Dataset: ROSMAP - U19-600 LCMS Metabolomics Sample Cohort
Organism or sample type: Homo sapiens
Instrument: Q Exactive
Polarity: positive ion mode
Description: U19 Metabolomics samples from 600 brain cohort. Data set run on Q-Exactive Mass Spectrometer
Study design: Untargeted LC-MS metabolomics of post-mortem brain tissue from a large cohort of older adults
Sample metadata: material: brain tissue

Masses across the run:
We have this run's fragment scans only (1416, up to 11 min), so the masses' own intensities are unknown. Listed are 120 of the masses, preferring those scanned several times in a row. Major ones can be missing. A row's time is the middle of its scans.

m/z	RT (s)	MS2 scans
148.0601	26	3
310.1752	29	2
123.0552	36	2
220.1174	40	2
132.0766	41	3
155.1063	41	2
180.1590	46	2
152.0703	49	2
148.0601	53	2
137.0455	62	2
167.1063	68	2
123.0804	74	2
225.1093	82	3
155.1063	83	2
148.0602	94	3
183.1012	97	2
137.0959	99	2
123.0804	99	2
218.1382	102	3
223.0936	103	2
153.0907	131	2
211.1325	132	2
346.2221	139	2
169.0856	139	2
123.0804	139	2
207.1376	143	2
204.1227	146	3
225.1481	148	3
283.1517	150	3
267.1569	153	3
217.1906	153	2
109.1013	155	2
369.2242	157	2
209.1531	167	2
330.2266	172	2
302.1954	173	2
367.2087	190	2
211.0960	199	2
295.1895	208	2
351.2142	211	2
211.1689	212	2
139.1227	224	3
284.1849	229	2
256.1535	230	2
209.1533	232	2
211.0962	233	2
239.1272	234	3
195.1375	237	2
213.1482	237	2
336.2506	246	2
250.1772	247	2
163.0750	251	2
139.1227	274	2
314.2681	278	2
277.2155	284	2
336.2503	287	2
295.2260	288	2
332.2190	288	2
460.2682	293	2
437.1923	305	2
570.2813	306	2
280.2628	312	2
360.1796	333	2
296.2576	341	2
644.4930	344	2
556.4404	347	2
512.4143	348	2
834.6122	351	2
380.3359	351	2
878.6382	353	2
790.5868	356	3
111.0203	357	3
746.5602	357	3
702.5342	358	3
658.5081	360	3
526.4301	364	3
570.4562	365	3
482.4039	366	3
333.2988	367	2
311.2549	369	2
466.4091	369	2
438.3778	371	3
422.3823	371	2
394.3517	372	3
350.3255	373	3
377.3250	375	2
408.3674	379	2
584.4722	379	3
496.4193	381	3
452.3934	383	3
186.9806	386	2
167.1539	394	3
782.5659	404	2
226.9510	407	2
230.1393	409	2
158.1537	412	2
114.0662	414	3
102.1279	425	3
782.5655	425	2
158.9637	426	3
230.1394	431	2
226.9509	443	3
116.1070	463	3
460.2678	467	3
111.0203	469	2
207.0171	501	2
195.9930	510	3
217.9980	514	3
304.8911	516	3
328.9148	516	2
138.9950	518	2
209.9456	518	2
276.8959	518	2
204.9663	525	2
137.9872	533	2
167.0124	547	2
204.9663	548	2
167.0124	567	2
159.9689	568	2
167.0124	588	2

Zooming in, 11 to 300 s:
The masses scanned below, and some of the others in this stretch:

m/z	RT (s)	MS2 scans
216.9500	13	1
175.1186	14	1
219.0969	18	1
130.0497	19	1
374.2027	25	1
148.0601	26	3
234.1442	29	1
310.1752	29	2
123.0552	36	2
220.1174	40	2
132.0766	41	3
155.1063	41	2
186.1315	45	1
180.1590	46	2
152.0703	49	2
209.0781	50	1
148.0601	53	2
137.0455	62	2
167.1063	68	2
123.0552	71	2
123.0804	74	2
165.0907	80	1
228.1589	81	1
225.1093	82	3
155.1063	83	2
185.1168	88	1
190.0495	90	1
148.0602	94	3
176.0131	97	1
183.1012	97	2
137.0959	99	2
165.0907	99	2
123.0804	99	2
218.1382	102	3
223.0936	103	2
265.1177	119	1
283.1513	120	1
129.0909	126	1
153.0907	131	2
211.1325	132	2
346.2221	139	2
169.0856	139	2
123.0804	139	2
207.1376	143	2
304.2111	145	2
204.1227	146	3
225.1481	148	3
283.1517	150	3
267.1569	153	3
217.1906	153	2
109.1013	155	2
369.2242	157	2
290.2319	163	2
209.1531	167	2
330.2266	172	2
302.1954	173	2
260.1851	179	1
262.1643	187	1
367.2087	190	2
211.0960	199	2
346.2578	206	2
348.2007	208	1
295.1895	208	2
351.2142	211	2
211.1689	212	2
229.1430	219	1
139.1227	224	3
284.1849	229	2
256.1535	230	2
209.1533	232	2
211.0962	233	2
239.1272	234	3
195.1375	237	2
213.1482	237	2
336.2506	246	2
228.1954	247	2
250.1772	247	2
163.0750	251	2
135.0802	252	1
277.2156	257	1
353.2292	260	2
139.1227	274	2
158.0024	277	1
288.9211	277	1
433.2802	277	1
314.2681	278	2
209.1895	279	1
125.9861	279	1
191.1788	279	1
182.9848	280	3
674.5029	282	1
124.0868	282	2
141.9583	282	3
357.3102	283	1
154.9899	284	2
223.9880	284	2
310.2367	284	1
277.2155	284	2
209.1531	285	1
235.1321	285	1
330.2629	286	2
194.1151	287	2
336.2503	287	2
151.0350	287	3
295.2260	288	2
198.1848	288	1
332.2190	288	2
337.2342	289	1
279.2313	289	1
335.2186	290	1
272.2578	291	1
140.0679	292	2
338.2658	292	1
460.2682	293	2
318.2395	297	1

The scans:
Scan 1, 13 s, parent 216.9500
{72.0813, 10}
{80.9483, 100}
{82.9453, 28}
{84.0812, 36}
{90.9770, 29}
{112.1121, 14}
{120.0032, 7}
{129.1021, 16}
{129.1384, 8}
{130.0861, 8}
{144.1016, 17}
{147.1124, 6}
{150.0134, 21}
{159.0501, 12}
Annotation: No formula scored well. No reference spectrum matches.

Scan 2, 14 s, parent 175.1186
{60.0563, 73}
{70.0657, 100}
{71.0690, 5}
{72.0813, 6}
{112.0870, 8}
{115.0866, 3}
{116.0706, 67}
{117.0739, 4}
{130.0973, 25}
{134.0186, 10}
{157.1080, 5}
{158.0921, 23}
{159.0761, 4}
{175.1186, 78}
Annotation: Composition C6H15N4O2+; not identified further. Estimated probability 1.00.
Peaks: 70.0657 = C4H8N+ | 72.0813 = C4H10N+ | 112.0870 = C5H10N3+ | 116.0706 = C5H10NO2+ | 130.0973 = C5H12N3O+ | 157.1080 = C6H13N4O+ | 158.0921 = C6H12N3O2+ | 175.1186 = C6H15N4O2+ precursor

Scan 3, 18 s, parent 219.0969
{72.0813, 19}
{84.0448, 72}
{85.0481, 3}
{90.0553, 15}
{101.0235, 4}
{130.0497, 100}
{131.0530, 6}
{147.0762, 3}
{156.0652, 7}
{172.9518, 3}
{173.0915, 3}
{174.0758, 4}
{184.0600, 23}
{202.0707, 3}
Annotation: C8H15N2O5+; most likely C8H14N2O5 as [M+H]+. No structure assigned. Estimated probability 0.95.
Possible structures for C8H14N2O5 [M+H]+ (probability): N-lactoylglutamine, CC(O)C(=O)NC(CCC(N)=O)C(=O)O (0.40) | Alanine glutamate, CC(N)C(=O)NC(CCC(=O)O)C(=O)O (0.04) | something else (0.56)
Peaks: 72.0813 = C4H10N+ | 84.0448 = C4H6NO+ | 90.0553 = C3H8NO2+ | 130.0497 = C5H8NO3+ | 156.0652 = C7H10NO3+ | 174.0758 = C7H12NO4+ | 184.0600 = C8H10NO4+

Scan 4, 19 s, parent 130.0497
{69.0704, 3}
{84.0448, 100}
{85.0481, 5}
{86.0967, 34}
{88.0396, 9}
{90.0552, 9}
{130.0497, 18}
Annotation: Composition C5H8NO3+; not identified further. May be an in-source fragment. Estimated probability 1.00.
Peaks: 84.0448 = C4H6NO+ | 88.0396 = C3H6NO2+ | 130.0497 = C5H8NO3+ precursor

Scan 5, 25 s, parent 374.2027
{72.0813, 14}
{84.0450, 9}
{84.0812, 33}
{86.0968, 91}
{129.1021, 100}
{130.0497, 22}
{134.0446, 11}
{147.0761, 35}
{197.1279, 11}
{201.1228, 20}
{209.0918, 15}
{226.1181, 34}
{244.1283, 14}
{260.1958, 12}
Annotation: Tentative composition C15H28N5O6+. Estimated probability 0.70.
Peaks: 72.0813 = C4H10N+ | 84.0450 = C4H6NO+ | 84.0812 = C5H10N+ | 86.0968 = C5H12N+ | 129.1021 = C6H13N2O+ | 130.0497 = C5H8NO3+ | 134.0446 = C4H8NO4+ | 147.0761 = C5H11N2O3+ | 197.1279 = C10H17N2O2+ | 201.1228 = C9H17N2O3+ | 209.0918 = C10H13N2O3+ | 226.1181 = C10H16N3O3+ | 244.1283 = C10H18N3O4+

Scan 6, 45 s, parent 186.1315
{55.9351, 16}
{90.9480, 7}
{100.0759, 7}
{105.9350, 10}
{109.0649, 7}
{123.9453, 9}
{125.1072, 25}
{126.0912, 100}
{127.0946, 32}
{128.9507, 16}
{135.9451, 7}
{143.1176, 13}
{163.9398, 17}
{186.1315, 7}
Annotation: C9H17N2O2+; most likely C9H16N2O2 as [M+H]+. No structure assigned. What was isolated is the M+1 isotope of that ion. Estimated probability 0.84.

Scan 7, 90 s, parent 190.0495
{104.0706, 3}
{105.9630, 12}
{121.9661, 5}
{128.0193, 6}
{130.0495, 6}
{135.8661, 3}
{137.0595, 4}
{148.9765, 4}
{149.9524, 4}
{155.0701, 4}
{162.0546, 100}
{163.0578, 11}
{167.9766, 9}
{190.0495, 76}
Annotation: Likely Kynurenic acid, O=C(O)c1cc(=O)c2ccccc2[nH]1 (C10H7NO3, [M+H]+). A better scan would help confirm this. Estimated probability 0.76.
Possible structures for C10H7NO3 [M+H]+ (probability): Kynurenic acid, O=C(O)c1cc(=O)c2ccccc2[nH]1 (0.76) | something else (0.24)
Peaks: 162.0546 = C9H8NO2+ | 190.0495 = C10H8NO3+ precursor

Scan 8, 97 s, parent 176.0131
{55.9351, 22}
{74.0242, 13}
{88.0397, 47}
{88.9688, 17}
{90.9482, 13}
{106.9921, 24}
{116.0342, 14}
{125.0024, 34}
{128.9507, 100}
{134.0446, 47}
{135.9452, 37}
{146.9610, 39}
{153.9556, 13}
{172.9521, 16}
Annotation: Reads as inorganic or metal-containing ion. Estimated probability 0.80.

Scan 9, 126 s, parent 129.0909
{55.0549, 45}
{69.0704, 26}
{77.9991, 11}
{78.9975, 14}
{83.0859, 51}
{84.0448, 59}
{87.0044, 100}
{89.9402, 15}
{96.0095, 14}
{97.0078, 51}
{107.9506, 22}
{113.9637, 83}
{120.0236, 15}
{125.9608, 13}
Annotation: C7H13O2+; most likely C7H12O2 as [M+H]+. No structure assigned. Some main peaks are unassigned, so the spectrum may be mixed.

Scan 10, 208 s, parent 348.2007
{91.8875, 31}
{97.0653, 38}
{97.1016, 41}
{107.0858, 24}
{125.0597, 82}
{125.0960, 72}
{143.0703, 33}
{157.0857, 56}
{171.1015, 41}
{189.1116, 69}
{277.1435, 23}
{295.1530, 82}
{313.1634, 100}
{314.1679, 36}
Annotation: Composition C16H30NO7+; not identified further. Estimated probability 0.99.
Peaks: 97.0653 = C6H9O+ | 97.1016 = C7H13+ | 107.0858 = C8H11+ | 125.0597 = C7H9O2+ | 125.0960 = C8H13O+ | 143.0703 = C7H11O3+ | 157.0857 = C8H13O3+ | 171.1015 = C9H15O3+ | 189.1116 = C9H17O4+ | 277.1435 = C16H21O4+

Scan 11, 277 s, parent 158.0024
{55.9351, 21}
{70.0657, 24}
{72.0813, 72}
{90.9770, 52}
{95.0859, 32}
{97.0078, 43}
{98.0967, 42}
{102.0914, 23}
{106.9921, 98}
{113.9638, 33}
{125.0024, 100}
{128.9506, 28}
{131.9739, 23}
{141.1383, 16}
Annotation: No formula scored well. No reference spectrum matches.

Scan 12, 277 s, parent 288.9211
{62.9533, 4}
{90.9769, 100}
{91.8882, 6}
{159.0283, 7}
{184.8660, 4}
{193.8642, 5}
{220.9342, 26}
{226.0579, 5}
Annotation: Reads as inorganic or metal-containing ion. Estimated probability 0.80.

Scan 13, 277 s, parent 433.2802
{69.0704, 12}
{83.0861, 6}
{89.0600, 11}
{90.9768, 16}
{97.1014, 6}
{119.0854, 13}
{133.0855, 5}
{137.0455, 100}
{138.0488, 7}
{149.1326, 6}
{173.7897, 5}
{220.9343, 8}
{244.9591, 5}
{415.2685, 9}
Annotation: Candidate ion formulas, none certain: C23H37N4O4+, score 0.59. If right, neutral C23H36N4O4, [M+H]+. If C23H37N4O4+: assigned ions: 149.1326 C11H17+, 137.0455 C5H5N4O+, 119.0854 C9H11+, 97.1014 C7H13+, 83.0861 C6H11+, 69.0704 C5H9+. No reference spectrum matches.

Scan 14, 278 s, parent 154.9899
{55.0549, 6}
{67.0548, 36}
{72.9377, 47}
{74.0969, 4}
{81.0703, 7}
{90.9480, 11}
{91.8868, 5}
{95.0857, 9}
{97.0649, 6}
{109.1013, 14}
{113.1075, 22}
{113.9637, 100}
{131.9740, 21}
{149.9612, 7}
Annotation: Probably not a sample metabolite as such: iron adduct ion, FeC4H7N2O+. Estimated probability 0.94.

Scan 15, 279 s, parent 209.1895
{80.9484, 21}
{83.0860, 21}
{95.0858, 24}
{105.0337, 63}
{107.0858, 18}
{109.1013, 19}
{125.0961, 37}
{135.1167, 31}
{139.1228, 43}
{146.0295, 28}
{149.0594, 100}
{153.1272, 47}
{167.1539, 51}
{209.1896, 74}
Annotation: Composition C14H25O+; not identified further.

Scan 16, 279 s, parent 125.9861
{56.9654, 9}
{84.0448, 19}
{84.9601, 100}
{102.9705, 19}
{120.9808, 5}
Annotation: Probably not a sample metabolite as such: calcium adduct ion, CaC3H4NO2+. Estimated probability 0.65.

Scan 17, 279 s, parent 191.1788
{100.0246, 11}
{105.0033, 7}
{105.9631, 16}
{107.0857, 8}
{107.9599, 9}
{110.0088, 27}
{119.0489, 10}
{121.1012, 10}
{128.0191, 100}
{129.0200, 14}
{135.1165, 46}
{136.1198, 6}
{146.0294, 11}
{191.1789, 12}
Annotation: Tentative composition C14H23+. Some main peaks are unassigned, so the spectrum may be mixed.

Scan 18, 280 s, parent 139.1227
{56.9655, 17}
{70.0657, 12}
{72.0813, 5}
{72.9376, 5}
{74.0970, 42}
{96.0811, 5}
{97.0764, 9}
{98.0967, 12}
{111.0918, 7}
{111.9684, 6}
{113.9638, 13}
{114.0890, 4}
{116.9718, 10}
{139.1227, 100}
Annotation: Tentative composition C8H15N2+. The call may need more than this one scan. Estimated probability 0.78.
Possible structures for C8H14N2 [M+H]+ (probability): 5-methyl-6-propyl-2,3-dihydropyrazine, CCCC1=NCCN=C1C (0.17) | something else (0.83)
Peaks: 70.0657 = C4H8N+ | 72.0813 = C4H10N+ | 74.0970 = C4H12N+ | 96.0811 = C6H10N+ | 97.0764 = C5H9N2+ | 98.0967 = C6H12N+ | 111.0918 = C6H11N2+ | 139.1227 = C8H15N2+ precursor

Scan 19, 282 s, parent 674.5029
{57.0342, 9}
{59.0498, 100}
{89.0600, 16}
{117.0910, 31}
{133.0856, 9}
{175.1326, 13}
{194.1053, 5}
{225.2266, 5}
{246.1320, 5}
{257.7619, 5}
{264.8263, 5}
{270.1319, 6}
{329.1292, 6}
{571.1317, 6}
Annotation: Likely PPG (11), CC(O)COC(C)COC(C)COC(C)COC(C)COC(C)COC(C)COC(C)COC(C)COC(C)COC(C)CO (C33H68O12, [M+NH4]+). Estimated probability 0.89.
Possible structures for C33H68O12 [M+NH4]+ (probability): PPG (11), CC(O)COC(C)COC(C)COC(C)COC(C)COC(C)COC(C)COC(C)COC(C)COC(C)COC(C)CO (0.89) | something else (0.11)
Peaks: 57.0342 = C3H5O+ | 59.0498 = C3H7O+ | 89.0600 = C4H9O2+ (*COC(C)CO) | 117.0910 = C6H13O2+ | 133.0856 = C6H13O3+ | 175.1326 = C9H19O3+

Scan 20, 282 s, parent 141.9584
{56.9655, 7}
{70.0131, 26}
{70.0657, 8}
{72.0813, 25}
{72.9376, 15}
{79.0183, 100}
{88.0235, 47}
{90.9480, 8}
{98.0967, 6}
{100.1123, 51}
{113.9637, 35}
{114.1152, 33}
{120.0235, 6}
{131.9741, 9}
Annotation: Probably not a sample metabolite as such: iron adduct ion, FeC3H4NO2+. A better scan would help confirm this. Estimated probability 0.95.

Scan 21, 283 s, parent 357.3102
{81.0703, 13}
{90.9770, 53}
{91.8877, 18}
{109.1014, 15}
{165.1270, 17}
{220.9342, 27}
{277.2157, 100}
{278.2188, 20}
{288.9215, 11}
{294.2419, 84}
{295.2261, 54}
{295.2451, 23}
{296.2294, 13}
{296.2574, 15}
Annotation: Tentative composition C20H41N2O3+. Another ion of the same compound would help confirm this. Some main peaks are unassigned, so the spectrum may be mixed.

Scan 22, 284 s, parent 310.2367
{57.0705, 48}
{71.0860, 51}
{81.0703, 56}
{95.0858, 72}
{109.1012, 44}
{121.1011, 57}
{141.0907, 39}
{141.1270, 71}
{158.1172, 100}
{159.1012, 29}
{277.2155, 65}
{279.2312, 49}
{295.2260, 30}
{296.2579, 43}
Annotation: Tentative composition C18H32NO3+. Estimated probability 0.82.
Peaks: 57.0705 = C4H9+ | 71.0860 = C5H11+ | 81.0703 = C6H9+ | 95.0858 = C7H11+ | 109.1012 = C8H13+ | 121.1011 = C9H13+ | 141.0907 = C8H13O2+ | 141.1270 = C9H17O+ | 158.1172 = C8H16NO2+ | 159.1012 = C8H15O3+

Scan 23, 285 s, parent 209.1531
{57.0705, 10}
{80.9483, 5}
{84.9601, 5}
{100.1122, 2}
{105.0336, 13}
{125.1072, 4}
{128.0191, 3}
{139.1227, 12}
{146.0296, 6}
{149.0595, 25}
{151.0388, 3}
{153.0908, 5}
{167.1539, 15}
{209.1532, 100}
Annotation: Tentative composition C13H21O2+. A better scan would help confirm this.

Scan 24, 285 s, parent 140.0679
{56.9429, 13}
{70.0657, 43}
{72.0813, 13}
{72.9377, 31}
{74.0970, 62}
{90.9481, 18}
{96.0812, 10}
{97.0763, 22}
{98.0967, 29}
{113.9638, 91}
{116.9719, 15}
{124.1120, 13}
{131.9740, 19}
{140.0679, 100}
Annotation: Tentative composition C5H11NNaO2+. The call may need more than this one scan. Some main peaks are unassigned, so the spectrum may be mixed.

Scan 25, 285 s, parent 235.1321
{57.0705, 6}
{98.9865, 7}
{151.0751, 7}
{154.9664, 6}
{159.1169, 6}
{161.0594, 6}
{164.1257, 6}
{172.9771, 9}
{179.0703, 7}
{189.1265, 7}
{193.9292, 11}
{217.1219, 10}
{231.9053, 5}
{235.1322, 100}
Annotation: C14H19O3+; most likely C14H18O3 as [M+H]+. No structure assigned.

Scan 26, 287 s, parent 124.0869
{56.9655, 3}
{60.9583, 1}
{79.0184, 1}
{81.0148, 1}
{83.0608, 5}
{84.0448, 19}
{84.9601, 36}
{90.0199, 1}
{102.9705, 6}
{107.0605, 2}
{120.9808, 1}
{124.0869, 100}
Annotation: Tentative composition C6H10N3+. A better scan would help confirm this.

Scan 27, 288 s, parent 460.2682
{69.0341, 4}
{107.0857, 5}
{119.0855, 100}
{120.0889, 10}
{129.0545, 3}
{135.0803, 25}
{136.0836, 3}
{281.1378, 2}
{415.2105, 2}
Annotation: Candidate ion formulas, none certain: C26H38NO6+, score 0.83. If C26H38NO6+: assigned product ions: 135.0803 C9H11O+, 119.0855 C9H11+, 107.0857 C8H11+. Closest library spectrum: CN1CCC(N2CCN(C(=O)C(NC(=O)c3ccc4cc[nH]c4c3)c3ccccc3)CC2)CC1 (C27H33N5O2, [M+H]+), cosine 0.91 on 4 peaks; too weak to name it.

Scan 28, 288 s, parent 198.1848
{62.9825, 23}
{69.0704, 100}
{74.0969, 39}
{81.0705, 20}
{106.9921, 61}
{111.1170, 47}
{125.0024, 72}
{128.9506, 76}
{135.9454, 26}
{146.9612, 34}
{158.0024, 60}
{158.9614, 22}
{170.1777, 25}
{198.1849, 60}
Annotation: Reads as inorganic or metal-containing ion. A better scan would help confirm this. Estimated probability 0.78.

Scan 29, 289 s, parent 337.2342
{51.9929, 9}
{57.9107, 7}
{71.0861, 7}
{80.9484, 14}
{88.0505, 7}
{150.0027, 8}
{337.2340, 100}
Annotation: Composition C18H34NaO4+; not identified further. Another ion of the same compound would help confirm this.

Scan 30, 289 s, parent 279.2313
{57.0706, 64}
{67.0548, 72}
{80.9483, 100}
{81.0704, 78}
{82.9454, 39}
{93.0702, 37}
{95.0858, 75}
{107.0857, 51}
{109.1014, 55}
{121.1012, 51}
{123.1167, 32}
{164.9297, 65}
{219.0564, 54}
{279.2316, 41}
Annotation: Composition C18H31O2+; not identified further. Estimated probability 1.00.
Peaks: 57.0706 = C4H9+ | 67.0548 = C5H7+ | 81.0704 = C6H9+ | 93.0702 = C7H9+ | 95.0858 = C7H11+ | 107.0857 = C8H11+ | 109.1014 = C8H13+ | 121.1012 = C9H13+ | 123.1167 = C9H15+ | 279.2316 = C18H31O2+ precursor

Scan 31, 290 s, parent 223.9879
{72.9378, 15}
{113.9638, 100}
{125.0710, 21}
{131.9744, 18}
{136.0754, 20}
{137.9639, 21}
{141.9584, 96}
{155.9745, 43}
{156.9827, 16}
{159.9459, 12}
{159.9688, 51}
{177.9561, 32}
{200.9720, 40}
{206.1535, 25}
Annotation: Reads as inorganic or metal-containing ion. Estimated probability 0.80.

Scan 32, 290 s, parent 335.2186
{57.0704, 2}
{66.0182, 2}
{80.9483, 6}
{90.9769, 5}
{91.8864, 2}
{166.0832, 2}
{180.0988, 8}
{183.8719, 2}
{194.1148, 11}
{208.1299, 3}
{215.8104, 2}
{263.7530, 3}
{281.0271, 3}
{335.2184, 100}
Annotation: Composition C18H32NaO4+; not identified further. Another ion of the same compound would help confirm this.

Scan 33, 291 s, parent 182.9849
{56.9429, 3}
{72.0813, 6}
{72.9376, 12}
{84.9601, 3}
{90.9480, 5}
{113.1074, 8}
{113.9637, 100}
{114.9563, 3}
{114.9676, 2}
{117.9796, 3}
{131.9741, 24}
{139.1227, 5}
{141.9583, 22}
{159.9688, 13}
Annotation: Reads as inorganic or metal-containing ion. Estimated probability 0.80.

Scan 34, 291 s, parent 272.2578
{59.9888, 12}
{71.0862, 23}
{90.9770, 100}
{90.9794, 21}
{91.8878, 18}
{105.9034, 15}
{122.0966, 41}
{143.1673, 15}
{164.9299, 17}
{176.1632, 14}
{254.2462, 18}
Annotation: C16H34NO2+; most likely C16H33NO2 as [M+H]+. No structure assigned. Some main peaks are unassigned, so the spectrum may be mixed.

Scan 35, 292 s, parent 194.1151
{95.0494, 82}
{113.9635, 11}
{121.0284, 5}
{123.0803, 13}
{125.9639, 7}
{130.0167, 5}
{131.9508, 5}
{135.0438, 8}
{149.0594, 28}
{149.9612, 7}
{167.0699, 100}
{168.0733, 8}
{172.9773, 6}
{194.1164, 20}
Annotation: Tentative composition C9H17NNaO2+. Another ion of the same compound would help confirm this. Some main peaks are unassigned, so the spectrum may be mixed.

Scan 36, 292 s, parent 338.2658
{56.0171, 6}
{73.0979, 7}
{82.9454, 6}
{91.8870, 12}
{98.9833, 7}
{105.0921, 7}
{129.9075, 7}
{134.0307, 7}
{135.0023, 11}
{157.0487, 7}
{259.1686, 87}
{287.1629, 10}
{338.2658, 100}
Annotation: Composition C18H37NNaO3+; not identified further. Another ion of the same compound would help confirm this.

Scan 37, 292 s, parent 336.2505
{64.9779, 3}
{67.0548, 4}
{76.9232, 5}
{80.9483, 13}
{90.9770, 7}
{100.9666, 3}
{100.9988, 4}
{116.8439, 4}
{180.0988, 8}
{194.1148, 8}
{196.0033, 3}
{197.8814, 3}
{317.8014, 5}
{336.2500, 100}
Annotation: Tentative composition C18H35NNaO3+. A better scan would help confirm this.

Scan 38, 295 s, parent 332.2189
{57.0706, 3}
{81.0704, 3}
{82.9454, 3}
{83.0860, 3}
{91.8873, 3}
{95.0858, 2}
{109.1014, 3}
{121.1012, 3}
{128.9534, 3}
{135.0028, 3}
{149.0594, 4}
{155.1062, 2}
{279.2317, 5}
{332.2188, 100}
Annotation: Tentative composition C18H31NNaO3+. A better scan would help confirm this. Estimated probability 0.71.
Peaks: 57.0706 = C4H9+ | 81.0704 = C6H9+ | 83.0860 = C6H11+ | 95.0858 = C7H11+ | 109.1014 = C8H13+ | 121.1012 = C9H13+ | 149.0594 = C9H9O2+ | 155.1062 = C9H15O2+ | 279.2317 = C18H31O2+ | 332.2188 = C18H31NNaO3+ precursor

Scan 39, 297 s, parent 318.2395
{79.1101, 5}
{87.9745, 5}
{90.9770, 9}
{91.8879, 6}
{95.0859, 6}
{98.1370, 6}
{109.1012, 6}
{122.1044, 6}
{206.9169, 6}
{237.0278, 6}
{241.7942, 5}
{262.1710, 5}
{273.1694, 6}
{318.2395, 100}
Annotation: Composition C18H33NNaO2+; not identified further. Another ion of the same compound would help confirm this.

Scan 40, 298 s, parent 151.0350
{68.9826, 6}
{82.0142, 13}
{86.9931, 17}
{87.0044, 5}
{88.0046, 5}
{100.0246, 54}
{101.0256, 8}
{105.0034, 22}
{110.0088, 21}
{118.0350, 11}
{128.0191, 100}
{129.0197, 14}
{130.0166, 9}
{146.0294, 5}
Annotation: Probably not a sample metabolite as such: magnesium adduct ion, MgC5H7N2O2+. Estimated probability 0.79.

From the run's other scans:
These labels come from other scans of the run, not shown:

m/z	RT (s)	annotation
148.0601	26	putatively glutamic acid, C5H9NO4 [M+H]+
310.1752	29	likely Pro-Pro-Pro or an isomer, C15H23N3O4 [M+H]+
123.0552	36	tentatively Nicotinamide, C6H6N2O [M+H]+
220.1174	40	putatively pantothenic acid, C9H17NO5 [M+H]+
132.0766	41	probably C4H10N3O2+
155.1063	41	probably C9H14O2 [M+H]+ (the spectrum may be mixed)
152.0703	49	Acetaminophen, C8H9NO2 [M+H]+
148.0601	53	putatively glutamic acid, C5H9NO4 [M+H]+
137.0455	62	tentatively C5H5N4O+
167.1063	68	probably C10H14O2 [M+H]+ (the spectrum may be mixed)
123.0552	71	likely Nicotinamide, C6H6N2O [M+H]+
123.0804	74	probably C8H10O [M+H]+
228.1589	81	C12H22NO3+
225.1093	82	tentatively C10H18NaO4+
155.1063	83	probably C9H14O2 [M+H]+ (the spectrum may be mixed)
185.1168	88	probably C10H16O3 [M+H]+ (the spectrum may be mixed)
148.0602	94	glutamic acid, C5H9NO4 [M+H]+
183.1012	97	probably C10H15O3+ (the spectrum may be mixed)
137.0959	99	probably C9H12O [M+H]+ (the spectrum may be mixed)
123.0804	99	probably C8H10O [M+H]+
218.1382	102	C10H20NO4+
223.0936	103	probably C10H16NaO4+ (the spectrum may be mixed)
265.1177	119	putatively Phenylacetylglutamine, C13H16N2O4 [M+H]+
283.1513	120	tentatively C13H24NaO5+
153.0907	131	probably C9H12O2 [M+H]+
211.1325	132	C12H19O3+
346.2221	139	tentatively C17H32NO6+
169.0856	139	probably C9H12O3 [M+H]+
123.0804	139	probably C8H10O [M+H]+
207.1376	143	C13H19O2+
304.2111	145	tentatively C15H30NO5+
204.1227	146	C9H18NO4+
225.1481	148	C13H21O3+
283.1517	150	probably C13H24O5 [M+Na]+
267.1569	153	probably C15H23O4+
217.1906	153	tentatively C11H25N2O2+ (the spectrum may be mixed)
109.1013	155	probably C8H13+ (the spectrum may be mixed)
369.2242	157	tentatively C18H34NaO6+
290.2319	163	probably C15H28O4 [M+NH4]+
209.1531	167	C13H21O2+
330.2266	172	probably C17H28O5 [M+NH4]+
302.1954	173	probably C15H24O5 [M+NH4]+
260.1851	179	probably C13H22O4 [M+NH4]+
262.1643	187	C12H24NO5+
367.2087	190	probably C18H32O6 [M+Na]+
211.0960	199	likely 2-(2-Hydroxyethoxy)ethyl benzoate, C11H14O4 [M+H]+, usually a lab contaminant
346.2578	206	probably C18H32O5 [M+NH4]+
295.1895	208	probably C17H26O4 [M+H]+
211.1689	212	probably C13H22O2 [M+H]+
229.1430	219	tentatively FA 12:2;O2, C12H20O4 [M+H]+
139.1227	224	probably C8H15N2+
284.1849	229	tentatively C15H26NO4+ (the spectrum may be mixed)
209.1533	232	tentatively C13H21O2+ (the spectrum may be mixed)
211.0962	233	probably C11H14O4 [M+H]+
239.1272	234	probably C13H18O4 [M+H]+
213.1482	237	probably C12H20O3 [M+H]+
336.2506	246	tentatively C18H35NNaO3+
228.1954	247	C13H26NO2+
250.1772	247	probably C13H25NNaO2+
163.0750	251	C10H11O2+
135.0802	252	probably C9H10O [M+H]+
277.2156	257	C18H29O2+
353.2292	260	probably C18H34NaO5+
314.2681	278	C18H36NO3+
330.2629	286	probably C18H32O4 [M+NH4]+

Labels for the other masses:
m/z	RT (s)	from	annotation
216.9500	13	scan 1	unassigned
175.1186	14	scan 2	C6H15N4O2+
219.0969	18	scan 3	probably C8H14N2O5 [M+H]+
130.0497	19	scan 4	C5H8NO3+
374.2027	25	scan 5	tentatively C15H28N5O6+
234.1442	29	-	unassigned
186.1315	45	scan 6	perhaps an isotope peak of C9H17N2O2+
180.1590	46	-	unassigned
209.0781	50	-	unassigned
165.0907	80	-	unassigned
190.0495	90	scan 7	likely Kynurenic acid, C10H7NO3 [M+H]+
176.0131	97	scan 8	probably an inorganic or metal-containing ion
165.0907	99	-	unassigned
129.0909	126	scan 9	probably C7H12O2 [M+H]+ (the spectrum may be mixed)
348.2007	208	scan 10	C16H30NO7+
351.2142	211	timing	probably [M+Na]+ of the molecule that gives 346.2578 (C18H32O5)
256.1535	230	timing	probably [M+NH4]+ of the molecule that gives 239.1272 (C13H18O4)
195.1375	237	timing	probably [M+H-H2O]+ of the molecule that gives 213.1482 (C12H20O3)
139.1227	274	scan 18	tentatively C8H15N2+
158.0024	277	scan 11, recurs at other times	unassigned (perhaps background, or a peak's tail)
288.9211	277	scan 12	probably an inorganic or metal-containing ion
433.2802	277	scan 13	unassigned
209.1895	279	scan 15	probably C14H25O+
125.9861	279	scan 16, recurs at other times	probably a calcium adduct ion (perhaps background, or a peak's tail)
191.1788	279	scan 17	tentatively C14H23+ (the spectrum may be mixed)
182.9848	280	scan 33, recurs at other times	probably an inorganic or metal-containing ion (perhaps background, or a peak's tail)
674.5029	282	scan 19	likely PPG (11), C33H68O12 [M+NH4]+, usually a lab contaminant
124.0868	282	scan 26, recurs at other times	tentatively C6H10N3+ (perhaps background, or a peak's tail)
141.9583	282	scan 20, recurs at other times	probably an iron adduct ion (perhaps background, or a peak's tail)
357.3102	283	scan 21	tentatively C20H41N2O3+ (the spectrum may be mixed)
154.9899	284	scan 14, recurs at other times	probably an iron adduct ion (perhaps background, or a peak's tail)
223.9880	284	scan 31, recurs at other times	probably an inorganic or metal-containing ion (perhaps background, or a peak's tail)
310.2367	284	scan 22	tentatively C18H32NO3+
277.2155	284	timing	probably [M+H-2H2O]+ of the molecule that gives 330.2629 (C18H32O4)
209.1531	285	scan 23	tentatively C13H21O2+
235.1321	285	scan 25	probably C14H18O3 [M+H]+
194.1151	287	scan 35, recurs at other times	tentatively C9H17NNaO2+ (the spectrum may be mixed) (perhaps background, or a peak's tail)
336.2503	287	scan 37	tentatively C18H35NNaO3+
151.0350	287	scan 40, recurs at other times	probably a magnesium adduct ion (perhaps background, or a peak's tail)
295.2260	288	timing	probably [M+H-H2O]+ of the molecule that gives 330.2629 (C18H32O4)
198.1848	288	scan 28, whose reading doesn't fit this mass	unassigned
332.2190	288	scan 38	tentatively C18H31NNaO3+
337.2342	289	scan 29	probably C18H34NaO4+
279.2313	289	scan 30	C18H31O2+
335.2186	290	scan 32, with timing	probably [M+Na]+ of the molecule that gives 330.2629 (C18H32O4)
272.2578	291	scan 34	probably C16H33NO2 [M+H]+ (the spectrum may be mixed)
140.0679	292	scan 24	tentatively C5H11NNaO2+ (the spectrum may be mixed)
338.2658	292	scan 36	probably C18H37NNaO3+
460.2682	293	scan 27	unassigned
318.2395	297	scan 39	probably C18H33NNaO2+

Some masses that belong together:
- At 206 s, 2 masses probably come from one molecule, C18H32O5: 346.2578 [M+NH4]+ and 351.2142 [M+Na]+.
- At 234 s, 2 masses probably come from one molecule, C13H18O4: 239.1272 [M+H]+ and 256.1535 [M+NH4]+.
- At 237 s, 2 masses probably come from one molecule, C12H20O3: 213.1482 [M+H]+ and 195.1375 [M+H-H2O]+.
- At 286 s, 4 masses probably come from one molecule, C18H32O4: 330.2629 [M+NH4]+, 335.2186 [M+Na]+, 295.2260 [M+H-H2O]+ and 277.2155 [M+H-2H2O]+.